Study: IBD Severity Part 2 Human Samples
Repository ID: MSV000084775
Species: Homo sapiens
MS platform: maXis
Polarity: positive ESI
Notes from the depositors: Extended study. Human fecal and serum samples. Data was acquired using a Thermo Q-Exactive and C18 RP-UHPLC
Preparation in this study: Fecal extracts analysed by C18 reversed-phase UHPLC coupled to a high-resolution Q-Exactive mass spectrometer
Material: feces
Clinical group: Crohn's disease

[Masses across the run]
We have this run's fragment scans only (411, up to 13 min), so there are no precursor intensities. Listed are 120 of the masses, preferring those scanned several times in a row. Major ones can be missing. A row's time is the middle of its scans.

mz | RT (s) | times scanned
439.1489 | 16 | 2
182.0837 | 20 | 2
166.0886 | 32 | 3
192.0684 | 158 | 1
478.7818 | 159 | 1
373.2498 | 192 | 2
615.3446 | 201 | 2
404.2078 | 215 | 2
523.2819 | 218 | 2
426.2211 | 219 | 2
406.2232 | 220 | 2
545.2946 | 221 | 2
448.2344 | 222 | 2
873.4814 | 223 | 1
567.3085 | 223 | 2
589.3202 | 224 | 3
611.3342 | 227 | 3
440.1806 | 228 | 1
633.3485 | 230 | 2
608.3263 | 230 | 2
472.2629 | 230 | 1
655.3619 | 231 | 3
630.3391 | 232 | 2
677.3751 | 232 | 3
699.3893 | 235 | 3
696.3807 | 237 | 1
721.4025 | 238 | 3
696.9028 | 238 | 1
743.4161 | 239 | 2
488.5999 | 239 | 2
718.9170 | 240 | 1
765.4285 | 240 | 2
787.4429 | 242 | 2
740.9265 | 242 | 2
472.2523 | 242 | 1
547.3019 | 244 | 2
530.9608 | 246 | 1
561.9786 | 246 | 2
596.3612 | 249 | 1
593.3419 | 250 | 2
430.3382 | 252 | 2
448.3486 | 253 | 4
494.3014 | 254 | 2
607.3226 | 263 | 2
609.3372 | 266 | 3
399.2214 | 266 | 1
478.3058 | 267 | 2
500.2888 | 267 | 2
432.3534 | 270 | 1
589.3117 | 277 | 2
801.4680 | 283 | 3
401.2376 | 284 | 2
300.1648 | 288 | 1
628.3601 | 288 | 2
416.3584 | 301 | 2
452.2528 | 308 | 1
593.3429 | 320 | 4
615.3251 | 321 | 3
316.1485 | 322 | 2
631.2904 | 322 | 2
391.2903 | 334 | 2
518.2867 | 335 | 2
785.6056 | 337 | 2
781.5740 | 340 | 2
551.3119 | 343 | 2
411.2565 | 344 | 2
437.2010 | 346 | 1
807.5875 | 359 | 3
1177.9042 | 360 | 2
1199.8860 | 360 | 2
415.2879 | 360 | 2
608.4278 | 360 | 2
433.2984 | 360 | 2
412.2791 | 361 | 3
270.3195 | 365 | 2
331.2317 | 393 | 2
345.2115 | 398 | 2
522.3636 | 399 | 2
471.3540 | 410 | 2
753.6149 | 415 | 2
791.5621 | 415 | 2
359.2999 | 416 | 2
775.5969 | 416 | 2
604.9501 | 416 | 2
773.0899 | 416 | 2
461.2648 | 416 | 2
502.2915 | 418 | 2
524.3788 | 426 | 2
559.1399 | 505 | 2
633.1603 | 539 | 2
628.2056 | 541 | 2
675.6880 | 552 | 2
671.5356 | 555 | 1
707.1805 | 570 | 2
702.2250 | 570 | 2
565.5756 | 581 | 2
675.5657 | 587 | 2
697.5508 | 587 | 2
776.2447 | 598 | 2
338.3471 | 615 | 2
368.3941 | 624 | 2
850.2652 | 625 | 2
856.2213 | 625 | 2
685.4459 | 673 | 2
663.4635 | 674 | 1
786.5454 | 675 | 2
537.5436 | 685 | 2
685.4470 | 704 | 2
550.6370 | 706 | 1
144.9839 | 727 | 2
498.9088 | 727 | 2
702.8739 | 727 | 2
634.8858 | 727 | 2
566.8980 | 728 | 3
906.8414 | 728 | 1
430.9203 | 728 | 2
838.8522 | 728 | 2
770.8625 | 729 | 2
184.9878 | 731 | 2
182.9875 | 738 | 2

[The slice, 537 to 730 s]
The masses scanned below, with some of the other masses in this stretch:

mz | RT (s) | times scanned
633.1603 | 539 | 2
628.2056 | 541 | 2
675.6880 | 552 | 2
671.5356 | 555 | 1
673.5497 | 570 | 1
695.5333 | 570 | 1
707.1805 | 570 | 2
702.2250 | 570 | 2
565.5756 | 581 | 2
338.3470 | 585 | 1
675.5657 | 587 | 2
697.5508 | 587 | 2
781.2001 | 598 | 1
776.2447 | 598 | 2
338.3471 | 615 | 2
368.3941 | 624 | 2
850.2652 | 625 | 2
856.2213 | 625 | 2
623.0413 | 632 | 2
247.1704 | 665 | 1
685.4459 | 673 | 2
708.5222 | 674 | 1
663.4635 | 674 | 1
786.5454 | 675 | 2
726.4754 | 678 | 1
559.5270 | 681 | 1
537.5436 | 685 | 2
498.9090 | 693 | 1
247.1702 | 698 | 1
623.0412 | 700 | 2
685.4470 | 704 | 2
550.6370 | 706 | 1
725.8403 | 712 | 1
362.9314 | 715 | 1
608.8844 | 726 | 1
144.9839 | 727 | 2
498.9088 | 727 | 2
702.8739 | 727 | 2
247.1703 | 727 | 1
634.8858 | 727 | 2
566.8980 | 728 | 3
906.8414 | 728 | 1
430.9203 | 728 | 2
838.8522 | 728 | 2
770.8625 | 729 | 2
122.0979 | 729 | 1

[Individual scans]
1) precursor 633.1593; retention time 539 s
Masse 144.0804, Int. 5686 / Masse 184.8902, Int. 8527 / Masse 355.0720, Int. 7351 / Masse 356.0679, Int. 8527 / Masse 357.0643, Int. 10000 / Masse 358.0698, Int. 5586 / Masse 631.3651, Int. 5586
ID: Reads as siloxane background ion. A better scan would help confirm this.

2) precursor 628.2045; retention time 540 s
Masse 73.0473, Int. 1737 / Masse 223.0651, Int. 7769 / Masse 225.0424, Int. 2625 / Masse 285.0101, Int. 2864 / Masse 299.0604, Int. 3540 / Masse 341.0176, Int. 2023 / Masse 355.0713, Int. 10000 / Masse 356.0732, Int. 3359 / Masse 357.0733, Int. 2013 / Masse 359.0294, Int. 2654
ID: Reads as siloxane background ion.

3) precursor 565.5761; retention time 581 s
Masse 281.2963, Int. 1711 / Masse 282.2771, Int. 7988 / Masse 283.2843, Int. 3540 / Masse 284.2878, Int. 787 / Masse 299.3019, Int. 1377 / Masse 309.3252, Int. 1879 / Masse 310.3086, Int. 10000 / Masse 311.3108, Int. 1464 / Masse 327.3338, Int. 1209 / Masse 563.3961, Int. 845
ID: [M+H]+ of C36H72N2O2; probably N-[2-(hexadecanoylamino)ethyl]octadecanamide, CCCCCCCCCCCCCCCCCC(=O)NCCNC(=O)CCCCCCCCCCCCCCC or a near isomer. Class: Fatty Acyls.
Peak assignments: 327.3338 C20H43N2O+; 310.3086 C20H40NO+; 309.3252 C20H41N2+; 299.3019 C18H39N2O+; 282.2771 C18H36NO+; 281.2963 C18H37N2+

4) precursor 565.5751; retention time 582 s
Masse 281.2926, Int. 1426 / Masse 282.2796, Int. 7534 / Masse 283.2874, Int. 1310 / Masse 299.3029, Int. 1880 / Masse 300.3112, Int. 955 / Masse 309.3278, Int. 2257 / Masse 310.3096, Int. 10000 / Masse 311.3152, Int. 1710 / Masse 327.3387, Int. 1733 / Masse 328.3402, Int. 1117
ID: [M+H]+ of C36H72N2O2; probably N-[2-(hexadecanoylamino)ethyl]octadecanamide, CCCCCCCCCCCCCCCCCC(=O)NCCNC(=O)CCCCCCCCCCCCCCC or a near isomer.
Peak assignments: 327.3387 C20H43N2O+; 310.3096 C20H40NO+; 309.3278 C20H41N2+; 299.3029 C18H39N2O+; 282.2796 C18H36NO+; 281.2926 C18H37N2+

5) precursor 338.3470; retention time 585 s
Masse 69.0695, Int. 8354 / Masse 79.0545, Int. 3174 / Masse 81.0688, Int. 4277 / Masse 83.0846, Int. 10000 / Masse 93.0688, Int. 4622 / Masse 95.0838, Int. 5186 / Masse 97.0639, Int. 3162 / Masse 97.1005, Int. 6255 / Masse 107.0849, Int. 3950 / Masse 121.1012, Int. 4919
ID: Tentative composition C22H44NO+. A better scan would help confirm this.
Peak assignments: 121.1012 C9H13+; 107.0849 C8H11+; 97.1005 C7H13+; 97.0639 C6H9O+; 95.0838 C7H11+; 93.0688 C7H9+; 83.0846 C6H11+; 81.0688 C6H9+; 79.0545 C6H7+; 69.0695 C5H9+

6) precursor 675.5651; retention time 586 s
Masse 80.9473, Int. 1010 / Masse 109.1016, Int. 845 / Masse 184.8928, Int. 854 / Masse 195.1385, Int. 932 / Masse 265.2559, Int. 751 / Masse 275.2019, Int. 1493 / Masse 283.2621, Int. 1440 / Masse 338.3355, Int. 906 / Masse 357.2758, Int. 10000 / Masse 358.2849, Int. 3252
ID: Tentative composition C42H75O6+. A better scan would help confirm this.
Peak assignments: 357.2758 C24H37O2+; 283.2621 C18H35O2+; 275.2019 C18H27O2+; 195.1385 C12H19O2+; 109.1016 C8H13+

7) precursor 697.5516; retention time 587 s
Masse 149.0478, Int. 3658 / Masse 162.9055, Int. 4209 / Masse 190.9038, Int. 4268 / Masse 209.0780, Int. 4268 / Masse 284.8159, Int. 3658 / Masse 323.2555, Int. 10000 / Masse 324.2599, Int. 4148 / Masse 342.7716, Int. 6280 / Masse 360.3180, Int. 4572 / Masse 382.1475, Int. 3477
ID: Reads as inorganic or metal-containing ion. A better scan would help confirm this.

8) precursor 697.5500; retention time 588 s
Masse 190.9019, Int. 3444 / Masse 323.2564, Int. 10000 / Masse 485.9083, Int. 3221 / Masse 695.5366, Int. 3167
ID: Reads as inorganic or metal-containing ion. A better scan would help confirm this.

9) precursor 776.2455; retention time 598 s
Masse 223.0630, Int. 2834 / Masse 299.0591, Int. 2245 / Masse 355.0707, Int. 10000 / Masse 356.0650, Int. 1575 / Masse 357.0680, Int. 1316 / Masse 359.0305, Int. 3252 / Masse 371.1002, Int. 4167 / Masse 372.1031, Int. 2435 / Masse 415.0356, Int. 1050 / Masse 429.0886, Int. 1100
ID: Reads as siloxane background ion.

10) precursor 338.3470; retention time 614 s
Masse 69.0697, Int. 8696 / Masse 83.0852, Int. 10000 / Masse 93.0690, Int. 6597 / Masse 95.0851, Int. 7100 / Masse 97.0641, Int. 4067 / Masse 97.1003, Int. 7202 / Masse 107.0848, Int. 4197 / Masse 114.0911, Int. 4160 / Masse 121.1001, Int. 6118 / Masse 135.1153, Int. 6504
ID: Likely formula C22H43NO ([M+H]+, ion C22H44NO+). A better scan would help confirm this.
Peak assignments: 135.1153 C10H15+; 121.1001 C9H13+; 114.0911 C6H12NO+; 107.0848 C8H11+; 97.1003 C7H13+; 97.0641 C6H9O+; 95.0851 C7H11+; 93.0690 C7H9+; 83.0852 C6H11+; 69.0697 C5H9+

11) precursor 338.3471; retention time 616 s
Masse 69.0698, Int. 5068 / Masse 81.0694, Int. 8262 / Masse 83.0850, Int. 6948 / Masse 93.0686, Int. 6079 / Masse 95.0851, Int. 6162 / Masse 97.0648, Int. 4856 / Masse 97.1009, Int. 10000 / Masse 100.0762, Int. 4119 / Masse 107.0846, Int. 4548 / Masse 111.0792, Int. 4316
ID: Tentative composition C22H44NO+. A better scan would help confirm this.
Peak assignments: 111.0792 C7H11O+; 107.0846 C8H11+; 100.0762 C5H10NO+; 97.1009 C7H13+; 97.0648 C6H9O+; 95.0851 C7H11+; 93.0686 C7H9+; 83.0850 C6H11+; 81.0694 C6H9+; 69.0698 C5H9+

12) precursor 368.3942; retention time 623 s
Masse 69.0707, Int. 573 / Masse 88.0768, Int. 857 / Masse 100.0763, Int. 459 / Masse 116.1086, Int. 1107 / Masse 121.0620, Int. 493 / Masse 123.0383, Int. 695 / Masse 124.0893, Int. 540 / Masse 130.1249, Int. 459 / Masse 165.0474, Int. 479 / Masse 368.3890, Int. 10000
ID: Tentative composition C24H50NO+. A better scan would help confirm this.

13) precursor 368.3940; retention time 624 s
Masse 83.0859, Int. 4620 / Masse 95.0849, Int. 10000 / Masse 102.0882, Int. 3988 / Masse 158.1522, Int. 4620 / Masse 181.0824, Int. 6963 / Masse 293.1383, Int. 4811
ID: Tentative composition C24H50NO+. A better scan would help confirm this.
Peak assignments: 158.1522 C9H20NO+; 95.0849 C7H11+; 83.0859 C6H11+

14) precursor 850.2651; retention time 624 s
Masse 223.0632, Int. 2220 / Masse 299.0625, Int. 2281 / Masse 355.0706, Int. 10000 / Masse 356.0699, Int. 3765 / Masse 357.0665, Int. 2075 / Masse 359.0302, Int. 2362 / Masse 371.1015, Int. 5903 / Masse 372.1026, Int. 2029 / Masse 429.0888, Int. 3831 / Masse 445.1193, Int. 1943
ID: Reads as siloxane background ion.

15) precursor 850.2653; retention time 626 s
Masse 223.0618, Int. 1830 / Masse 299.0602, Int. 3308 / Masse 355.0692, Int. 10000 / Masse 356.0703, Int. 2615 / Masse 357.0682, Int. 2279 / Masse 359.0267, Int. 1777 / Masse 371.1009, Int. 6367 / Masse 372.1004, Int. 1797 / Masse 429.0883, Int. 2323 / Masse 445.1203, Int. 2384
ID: Reads as siloxane background ion.

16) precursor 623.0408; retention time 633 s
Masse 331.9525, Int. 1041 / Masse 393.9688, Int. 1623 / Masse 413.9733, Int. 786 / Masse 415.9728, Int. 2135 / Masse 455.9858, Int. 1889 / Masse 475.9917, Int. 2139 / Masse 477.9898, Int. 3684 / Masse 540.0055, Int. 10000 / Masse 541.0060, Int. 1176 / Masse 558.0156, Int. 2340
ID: Reads as inorganic or metal-containing ion. A better scan would help confirm this.

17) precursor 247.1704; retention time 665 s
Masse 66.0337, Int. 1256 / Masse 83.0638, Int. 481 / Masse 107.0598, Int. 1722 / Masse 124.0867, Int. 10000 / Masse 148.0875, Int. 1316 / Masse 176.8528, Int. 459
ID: Tentative composition C12H19N6+.
Peak assignments: 148.0875 C8H10N3+ (loss of C4H9N3); 124.0867 C6H10N3+ (loss of C6H9N3); 107.0598 C6H7N2+ (loss of C6H12N4); 66.0337 C4H4N+ (loss of C8H15N5)

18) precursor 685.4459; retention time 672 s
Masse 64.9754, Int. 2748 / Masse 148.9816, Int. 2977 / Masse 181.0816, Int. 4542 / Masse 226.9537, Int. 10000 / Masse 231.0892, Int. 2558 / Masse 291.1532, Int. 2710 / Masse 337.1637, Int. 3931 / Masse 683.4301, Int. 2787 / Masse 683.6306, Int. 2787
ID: Tentative composition C42H63NaO4P+. This ion alone may not settle the call.

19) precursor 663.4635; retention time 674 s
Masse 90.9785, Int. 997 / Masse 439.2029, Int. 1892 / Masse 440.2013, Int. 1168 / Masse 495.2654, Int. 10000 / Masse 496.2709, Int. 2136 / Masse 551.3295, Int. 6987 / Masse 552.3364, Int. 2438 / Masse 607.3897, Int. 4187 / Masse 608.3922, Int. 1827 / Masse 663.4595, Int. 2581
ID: Likely Tris(2,4-di-tert-butylphenyl)phosphate, CC(C)(C)c1ccc(OP(=O)(Oc2ccc(C(C)(C)C)cc2C(C)(C)C)Oc2ccc(C(C)(C)C)cc2C(C)(C)C)c(C(C)(C)C)c1 (C42H63O4P, [M+H]+).
Peak assignments: 607.3897 C38H56O4P+ (loss of C4H8); 551.3295 C34H48O4P+ (loss of C8H16); 495.2654 C30H40O4P+ (loss of C12H24); 439.2029 C26H32O4P+
Possible structures for C42H63O4P [M+H]+ (probability): Tris(2,4-di-tert-butylphenyl)phosphate, CC(C)(C)c1ccc(OP(=O)(Oc2ccc(C(C)(C)C)cc2C(C)(C)C)Oc2ccc(C(C)(C)C)cc2C(C)(C)C)c(C(C)(C)C)c1 0.83; none of these 0.17

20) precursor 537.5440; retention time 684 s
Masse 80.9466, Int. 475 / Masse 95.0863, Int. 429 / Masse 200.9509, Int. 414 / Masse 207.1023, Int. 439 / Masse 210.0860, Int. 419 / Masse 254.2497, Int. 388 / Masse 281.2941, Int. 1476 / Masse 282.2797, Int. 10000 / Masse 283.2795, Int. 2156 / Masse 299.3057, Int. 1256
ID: Tentatively N-[2-(hexadecanoylamino)ethyl]hexadecanamide, CCCCCCCCCCCCCCCC(=O)NCCNC(=O)CCCCCCCCCCCCCCC or a related isomer (C34H68N2O2, [M+H]+). Class: Fatty Acyls.
Peak assignments: 299.3057 C18H39N2O+; 282.2797 C18H36NO+; 281.2941 C18H37N2+; 95.0863 C7H11+

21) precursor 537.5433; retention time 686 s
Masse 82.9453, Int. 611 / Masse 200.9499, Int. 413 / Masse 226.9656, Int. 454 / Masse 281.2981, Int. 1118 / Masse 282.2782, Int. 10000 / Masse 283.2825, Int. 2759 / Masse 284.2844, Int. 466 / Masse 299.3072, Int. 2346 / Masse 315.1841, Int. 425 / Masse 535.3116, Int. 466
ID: Tentatively N-[2-(hexadecanoylamino)ethyl]hexadecanamide, CCCCCCCCCCCCCCCC(=O)NCCNC(=O)CCCCCCCCCCCCCCC or a related isomer (C34H68N2O2, [M+H]+). Class: Fatty Acyls.
Peak assignments: 299.3072 C18H39N2O+; 282.2782 C18H36NO+

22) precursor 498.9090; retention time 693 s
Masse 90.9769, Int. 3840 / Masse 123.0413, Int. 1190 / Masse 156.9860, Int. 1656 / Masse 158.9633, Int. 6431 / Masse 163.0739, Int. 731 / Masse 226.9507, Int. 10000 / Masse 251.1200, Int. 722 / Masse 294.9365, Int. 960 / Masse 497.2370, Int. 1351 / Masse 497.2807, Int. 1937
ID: Reads as inorganic or metal-containing ion.

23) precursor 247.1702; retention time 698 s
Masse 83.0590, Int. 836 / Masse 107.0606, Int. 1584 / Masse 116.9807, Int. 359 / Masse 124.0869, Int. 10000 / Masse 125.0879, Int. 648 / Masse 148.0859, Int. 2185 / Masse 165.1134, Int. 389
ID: Tentative composition C12H19N6+.
Peak assignments: 148.0859 C8H10N3+ (loss of C4H9N3); 124.0869 C6H10N3+ (loss of C6H9N3); 107.0606 C6H7N2+ (loss of C6H12N4); 83.0590 C4H7N2+ (loss of C8H12N4)

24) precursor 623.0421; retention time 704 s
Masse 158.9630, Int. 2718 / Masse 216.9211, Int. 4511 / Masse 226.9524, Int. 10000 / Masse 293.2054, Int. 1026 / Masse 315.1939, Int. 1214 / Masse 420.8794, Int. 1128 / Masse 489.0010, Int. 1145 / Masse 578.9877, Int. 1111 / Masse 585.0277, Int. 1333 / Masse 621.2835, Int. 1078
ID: Reads as inorganic or metal-containing ion. A better scan would help confirm this.

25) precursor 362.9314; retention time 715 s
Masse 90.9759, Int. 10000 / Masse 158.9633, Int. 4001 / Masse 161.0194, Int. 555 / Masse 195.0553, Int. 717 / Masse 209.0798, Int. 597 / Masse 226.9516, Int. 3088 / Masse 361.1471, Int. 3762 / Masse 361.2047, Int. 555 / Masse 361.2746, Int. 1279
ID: Reads as inorganic or metal-containing ion.

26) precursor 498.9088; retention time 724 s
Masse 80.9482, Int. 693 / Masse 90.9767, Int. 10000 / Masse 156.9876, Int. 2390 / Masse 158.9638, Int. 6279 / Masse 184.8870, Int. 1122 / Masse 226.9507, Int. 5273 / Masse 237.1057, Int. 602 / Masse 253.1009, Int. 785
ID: Reads as salt cluster ion (C7H3O10F6Na6+).

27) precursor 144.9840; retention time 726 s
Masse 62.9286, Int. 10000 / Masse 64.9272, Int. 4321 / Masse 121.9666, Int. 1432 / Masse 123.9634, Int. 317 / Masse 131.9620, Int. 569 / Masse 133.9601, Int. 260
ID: Reads as inorganic or metal-containing ion.

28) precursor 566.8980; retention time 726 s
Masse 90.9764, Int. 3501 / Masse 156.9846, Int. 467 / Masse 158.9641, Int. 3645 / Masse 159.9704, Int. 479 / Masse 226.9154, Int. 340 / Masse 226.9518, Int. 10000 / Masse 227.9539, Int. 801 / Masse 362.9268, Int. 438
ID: Reads as inorganic or metal-containing ion.

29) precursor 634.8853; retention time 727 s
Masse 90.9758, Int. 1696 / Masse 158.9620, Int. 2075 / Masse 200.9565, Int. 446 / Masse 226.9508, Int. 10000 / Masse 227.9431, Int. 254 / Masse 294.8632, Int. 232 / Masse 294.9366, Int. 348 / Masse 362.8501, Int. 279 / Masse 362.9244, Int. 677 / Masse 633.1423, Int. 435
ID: Reads as inorganic or metal-containing ion.

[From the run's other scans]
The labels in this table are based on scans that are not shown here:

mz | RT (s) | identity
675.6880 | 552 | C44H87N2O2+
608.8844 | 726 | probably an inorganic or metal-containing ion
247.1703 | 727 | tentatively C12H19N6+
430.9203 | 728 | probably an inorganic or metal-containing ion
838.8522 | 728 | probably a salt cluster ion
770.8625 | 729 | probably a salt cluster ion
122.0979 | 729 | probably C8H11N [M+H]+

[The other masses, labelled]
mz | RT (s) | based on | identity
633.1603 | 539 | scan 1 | probably a siloxane background ion
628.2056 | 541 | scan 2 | probably a siloxane background ion
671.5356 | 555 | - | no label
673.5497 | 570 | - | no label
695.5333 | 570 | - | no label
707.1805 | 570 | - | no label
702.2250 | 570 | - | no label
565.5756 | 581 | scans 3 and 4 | likely N-[2-(hexadecanoylamino)ethyl]octadecanamide or an isomer, C36H72N2O2 [M+H]+, usually a lab contaminant
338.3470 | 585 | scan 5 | tentatively C22H44NO+
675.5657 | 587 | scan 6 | tentatively C42H75O6+
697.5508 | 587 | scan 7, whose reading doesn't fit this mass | no label
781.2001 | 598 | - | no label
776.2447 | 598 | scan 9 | probably a siloxane background ion
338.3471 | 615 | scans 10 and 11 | probably C22H43NO [M+H]+
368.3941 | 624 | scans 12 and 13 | tentatively C24H50NO+
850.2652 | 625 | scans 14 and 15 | probably a siloxane background ion
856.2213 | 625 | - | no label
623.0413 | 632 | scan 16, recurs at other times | probably an inorganic or metal-containing ion (perhaps background, or a peak's tail)
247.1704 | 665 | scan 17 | tentatively C12H19N6+
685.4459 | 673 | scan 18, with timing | probably [M+Na]+ of the molecule that gives 663.4635 (likely Tris(2,4-di-tert-butylphenyl)phosphate), usually a lab contaminant
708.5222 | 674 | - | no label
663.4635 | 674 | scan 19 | likely Tris(2,4-di-tert-butylphenyl)phosphate, C42H63O4P [M+H]+, usually a lab contaminant
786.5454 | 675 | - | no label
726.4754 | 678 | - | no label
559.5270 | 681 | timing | probably [M+Na]+ of the molecule that gives 537.5436 (tentatively N-[2-(hexadecanoylamino)ethyl]hexadecanamide or an isomer), usually a lab contaminant
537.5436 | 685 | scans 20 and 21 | tentatively N-[2-(hexadecanoylamino)ethyl]hexadecanamide or an isomer, C34H68N2O2 [M+H]+, usually a lab contaminant
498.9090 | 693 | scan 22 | probably an inorganic or metal-containing ion
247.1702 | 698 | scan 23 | tentatively C12H19N6+
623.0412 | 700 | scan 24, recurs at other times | probably an inorganic or metal-containing ion (perhaps background, or a peak's tail)
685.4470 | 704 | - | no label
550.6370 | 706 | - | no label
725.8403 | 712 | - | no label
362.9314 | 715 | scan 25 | probably an inorganic or metal-containing ion
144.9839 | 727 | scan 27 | probably an inorganic or metal-containing ion
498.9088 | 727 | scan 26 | probably a salt cluster ion
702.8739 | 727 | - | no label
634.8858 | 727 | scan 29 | probably an inorganic or metal-containing ion
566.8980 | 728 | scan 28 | probably an inorganic or metal-containing ion
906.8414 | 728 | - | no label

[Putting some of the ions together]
- At 674 s, 2 masses probably come from one molecule, likely Tris(2,4-di-tert-butylphenyl)phosphate (C42H63O4P), usually a lab contaminant: 663.4635 [M+H]+ and 685.4459 [M+Na]+.
- At 685 s, 2 masses probably come from one molecule, tentatively N-[2-(hexadecanoylamino)ethyl]hexadecanamide or an isomer (C34H68N2O2), usually a lab contaminant: 537.5436 [M+H]+ and 559.5270 [M+Na]+.